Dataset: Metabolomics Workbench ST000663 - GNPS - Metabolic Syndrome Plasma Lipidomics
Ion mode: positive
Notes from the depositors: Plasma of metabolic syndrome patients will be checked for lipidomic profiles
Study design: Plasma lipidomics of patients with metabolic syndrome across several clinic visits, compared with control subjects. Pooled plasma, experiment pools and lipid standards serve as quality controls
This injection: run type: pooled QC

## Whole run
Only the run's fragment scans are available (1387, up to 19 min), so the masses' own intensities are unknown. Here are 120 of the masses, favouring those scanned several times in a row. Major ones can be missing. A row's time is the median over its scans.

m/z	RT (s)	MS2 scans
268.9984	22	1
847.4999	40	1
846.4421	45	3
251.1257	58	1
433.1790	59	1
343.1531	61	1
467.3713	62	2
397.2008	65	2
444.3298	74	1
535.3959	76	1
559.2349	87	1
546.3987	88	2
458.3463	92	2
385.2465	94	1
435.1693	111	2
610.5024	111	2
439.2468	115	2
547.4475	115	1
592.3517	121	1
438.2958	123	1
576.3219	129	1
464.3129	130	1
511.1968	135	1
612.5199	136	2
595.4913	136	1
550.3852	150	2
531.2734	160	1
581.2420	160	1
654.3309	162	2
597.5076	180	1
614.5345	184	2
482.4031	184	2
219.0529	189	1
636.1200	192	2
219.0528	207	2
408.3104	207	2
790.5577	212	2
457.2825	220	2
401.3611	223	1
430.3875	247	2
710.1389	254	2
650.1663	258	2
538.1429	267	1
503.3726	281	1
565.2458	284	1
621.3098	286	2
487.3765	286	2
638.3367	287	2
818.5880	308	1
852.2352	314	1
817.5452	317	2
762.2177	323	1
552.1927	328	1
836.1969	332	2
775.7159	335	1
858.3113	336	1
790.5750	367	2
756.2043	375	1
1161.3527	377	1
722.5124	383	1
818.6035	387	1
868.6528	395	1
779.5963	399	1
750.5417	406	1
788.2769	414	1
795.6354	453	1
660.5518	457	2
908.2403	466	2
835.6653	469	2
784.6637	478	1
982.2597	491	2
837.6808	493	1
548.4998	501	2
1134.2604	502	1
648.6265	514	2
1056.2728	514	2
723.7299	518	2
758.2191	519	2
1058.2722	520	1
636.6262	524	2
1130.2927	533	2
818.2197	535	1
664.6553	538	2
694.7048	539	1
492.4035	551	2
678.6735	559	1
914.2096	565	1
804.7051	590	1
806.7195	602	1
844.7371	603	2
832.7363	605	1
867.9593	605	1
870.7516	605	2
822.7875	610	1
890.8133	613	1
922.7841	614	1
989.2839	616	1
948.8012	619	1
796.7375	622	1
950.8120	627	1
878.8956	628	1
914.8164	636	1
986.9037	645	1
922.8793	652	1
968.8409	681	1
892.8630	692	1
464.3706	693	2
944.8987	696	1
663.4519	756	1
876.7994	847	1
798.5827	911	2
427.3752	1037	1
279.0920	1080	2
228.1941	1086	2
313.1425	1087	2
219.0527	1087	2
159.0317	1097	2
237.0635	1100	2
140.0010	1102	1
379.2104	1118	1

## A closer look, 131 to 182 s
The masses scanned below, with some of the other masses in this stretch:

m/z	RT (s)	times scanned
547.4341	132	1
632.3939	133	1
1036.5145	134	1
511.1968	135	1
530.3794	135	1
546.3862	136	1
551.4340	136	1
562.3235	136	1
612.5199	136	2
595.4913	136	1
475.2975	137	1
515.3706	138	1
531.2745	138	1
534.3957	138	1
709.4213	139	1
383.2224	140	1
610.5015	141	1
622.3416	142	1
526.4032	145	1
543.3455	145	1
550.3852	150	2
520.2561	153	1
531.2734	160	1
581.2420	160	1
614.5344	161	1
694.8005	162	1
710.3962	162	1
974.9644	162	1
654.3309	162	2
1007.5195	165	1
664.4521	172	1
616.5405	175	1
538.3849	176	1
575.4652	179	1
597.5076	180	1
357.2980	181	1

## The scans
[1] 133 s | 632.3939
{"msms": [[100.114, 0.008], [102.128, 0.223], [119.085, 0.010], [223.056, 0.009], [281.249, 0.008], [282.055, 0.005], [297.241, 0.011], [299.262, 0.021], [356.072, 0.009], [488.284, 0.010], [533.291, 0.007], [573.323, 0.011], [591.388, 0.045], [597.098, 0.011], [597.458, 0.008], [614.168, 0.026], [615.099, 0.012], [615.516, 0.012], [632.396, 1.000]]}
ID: By mass alone: 102.128 C6H16N+. Ranked ion formulas (unconfirmed): C39H54NO6+, score 0.20. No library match.

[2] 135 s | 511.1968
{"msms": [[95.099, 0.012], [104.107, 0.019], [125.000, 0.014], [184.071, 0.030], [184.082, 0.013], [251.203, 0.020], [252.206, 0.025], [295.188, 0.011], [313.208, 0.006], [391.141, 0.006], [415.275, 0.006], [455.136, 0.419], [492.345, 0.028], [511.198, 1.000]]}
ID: Ion formula probably C23H38NaO7P2+. This ion alone may not settle the call. Estimated probability 0.71.
Fragment ions:
  m/z 455.136 C19H30NaO7P2+ (C4H8 lost)
  m/z 511.198 precursor

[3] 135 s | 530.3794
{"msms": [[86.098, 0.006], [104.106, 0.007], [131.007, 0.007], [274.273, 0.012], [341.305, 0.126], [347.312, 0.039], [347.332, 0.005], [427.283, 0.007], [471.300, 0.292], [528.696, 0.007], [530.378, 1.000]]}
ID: Ranked ion formulas (unconfirmed): C32H52NO5+, score 0.09. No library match.

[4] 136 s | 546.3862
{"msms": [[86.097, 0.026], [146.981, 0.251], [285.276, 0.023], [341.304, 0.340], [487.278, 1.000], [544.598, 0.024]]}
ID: Ion formula probably C27H58NNaO6P+.

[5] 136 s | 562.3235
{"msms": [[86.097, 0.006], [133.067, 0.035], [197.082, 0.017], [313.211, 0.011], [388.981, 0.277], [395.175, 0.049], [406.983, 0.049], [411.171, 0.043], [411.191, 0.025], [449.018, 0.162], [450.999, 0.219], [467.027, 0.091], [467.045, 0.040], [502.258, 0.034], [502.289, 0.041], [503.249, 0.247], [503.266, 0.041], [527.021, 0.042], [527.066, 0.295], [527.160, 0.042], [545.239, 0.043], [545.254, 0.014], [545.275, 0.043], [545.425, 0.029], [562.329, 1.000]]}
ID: Ion formula probably C26H54KNO7P+. A better scan would help confirm this.

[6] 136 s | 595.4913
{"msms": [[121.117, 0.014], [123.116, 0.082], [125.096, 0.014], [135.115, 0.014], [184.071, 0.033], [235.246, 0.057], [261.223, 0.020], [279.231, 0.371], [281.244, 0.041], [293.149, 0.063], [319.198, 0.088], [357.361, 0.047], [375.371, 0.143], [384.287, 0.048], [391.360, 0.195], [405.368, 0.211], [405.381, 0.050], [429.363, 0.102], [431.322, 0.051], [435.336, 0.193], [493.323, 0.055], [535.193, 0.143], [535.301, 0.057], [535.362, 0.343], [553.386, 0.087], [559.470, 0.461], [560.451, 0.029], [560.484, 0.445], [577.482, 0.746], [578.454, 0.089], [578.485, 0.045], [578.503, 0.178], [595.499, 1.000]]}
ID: Neutral losses: H2O to 577.482, 2 H2O to 559.470. By mass alone: 123.116 C9H15+. No formula scored well. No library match.

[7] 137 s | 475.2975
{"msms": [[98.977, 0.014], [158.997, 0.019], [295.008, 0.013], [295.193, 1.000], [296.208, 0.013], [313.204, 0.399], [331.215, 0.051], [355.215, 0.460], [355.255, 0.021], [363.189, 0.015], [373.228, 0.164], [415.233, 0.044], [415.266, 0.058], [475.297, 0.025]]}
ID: Ranked ion formulas (unconfirmed): C27H43N2O3S+, score 0.10. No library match.

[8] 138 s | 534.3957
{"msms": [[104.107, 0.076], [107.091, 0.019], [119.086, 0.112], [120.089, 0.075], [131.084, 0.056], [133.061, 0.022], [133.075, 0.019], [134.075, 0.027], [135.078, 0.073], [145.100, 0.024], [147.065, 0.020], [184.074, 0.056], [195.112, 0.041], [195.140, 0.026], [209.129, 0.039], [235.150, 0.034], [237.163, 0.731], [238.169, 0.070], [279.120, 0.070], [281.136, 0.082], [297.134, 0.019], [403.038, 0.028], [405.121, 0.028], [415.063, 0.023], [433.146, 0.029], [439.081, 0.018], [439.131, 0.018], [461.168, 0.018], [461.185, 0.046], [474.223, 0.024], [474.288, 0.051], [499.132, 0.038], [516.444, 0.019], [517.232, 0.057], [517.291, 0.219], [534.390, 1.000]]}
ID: By mass alone: 119.086 C9H11+, 104.107 C5H14NO+. No formula scored well. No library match.

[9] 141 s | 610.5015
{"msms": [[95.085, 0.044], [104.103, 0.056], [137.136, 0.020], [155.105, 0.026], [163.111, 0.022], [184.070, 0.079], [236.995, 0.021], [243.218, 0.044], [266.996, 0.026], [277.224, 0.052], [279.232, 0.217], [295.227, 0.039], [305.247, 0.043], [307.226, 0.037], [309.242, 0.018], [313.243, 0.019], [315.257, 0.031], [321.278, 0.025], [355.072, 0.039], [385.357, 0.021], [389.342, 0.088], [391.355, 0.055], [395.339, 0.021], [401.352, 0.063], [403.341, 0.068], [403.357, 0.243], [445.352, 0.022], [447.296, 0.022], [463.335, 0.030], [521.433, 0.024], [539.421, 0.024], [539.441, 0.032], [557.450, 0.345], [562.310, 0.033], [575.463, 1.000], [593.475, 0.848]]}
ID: Ion C36H68NO6+, likely [M+NH4]+ of C36H64O6; structure open. Estimated probability 0.96.
Fragment ions:
  m/z 95.085 C7H11+
  m/z 279.232 C18H31O2+
  m/z 305.247 C20H33O2+
  m/z 389.342 C26H45O2+
  m/z 391.355 C26H47O2+
  m/z 403.341 C23H47O5+
  m/z 403.357 C27H47O2+
  m/z 575.463 C36H63O5+ (H2O + NH3 lost)
  m/z 593.475 C36H65O6+ (NH3 lost)

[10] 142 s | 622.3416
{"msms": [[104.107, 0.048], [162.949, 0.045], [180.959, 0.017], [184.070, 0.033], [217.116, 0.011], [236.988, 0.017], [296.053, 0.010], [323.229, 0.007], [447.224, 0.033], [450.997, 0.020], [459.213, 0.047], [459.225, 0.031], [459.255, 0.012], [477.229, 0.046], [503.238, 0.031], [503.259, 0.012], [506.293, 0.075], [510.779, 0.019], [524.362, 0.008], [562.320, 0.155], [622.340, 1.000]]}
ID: Neutral losses: C2H4O2 to 562.320. By mass alone: 104.107 C5H14NO+. No formula scored well. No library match.

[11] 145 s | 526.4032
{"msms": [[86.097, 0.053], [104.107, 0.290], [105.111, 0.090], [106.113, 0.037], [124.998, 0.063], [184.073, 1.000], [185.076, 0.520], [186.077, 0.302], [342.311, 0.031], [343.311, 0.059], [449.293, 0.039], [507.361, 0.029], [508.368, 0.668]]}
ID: By mass alone: 104.107 C5H14NO+, 86.097 C5H12N+. No formula scored well. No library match.

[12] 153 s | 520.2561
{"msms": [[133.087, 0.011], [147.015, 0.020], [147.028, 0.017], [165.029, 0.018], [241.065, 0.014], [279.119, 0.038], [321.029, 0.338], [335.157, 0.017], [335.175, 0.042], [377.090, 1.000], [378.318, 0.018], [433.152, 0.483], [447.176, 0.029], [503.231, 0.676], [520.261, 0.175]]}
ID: Neutral losses: NH3 to 503.231. Ranked ion formulas (unconfirmed): C24H42NO9S+, score 0.34. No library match.

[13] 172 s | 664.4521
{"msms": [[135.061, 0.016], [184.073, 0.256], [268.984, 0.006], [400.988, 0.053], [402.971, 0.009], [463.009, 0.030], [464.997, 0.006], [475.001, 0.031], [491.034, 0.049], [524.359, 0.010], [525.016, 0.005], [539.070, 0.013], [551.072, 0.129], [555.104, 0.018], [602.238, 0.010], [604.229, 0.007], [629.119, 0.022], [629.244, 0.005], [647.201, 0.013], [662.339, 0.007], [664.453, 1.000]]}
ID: Ion C34H67NO9P+, likely [M+H]+ of C34H66NO9P; structure open.

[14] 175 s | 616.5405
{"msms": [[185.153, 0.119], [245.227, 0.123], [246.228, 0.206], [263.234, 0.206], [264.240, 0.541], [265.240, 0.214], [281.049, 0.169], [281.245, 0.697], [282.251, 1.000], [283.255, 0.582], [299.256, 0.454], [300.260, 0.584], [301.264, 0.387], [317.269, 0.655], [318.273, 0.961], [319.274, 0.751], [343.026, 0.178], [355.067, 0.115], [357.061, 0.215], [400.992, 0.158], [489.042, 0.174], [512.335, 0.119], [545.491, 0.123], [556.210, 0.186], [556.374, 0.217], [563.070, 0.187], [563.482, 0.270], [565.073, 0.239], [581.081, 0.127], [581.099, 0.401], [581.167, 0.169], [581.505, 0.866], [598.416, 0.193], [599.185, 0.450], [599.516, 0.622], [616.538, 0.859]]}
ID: Neutral losses: NH3 to 599.516, H2O + NH3 to 581.505. No formula scored well. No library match.

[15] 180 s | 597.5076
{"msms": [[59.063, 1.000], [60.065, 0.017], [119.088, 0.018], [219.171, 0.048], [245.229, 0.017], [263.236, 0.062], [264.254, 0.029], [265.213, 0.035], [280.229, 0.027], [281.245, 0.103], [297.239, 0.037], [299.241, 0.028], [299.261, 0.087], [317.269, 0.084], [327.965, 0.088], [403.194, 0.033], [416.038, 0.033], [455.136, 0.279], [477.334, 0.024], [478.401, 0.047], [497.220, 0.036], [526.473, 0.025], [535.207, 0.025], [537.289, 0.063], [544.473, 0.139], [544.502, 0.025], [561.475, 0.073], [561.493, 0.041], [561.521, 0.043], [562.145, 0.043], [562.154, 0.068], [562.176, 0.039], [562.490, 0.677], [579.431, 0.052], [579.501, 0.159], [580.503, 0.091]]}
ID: Ion formula probably C36H69O6+. A better scan would help confirm this.

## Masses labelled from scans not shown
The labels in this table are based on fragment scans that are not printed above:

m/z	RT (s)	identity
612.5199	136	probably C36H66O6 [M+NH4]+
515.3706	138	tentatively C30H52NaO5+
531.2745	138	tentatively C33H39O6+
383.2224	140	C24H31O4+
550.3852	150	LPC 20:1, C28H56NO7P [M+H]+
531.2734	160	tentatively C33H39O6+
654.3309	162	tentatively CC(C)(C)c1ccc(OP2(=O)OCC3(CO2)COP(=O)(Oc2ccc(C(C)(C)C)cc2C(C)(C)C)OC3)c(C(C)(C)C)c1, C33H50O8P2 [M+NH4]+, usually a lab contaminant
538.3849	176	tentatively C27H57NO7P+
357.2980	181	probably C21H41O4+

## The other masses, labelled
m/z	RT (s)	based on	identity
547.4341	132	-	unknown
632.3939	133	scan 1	unknown
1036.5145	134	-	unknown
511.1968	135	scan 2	tentatively C23H38NaO7P2+
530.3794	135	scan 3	unknown
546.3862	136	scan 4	tentatively C27H58NNaO6P+
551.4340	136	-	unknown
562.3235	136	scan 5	tentatively C26H54KNO7P+
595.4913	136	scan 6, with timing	probably [M+H]+ of the molecule that gives 612.5199 (C36H66O6)
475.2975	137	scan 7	unknown
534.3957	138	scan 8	unknown
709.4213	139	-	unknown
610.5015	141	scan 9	probably C36H64O6 [M+NH4]+
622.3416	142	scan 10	unknown
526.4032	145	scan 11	unknown
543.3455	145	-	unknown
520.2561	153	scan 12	unknown
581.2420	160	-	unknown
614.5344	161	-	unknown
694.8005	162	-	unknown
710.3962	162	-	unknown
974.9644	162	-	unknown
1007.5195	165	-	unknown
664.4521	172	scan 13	probably C34H66NO9P [M+H]+
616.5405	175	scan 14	unknown
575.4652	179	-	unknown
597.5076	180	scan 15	tentatively C36H69O6+

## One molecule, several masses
- At 136 s, 2 masses probably come from one molecule, C36H66O6: 612.5199 [M+NH4]+ and 595.4913 [M+H]+.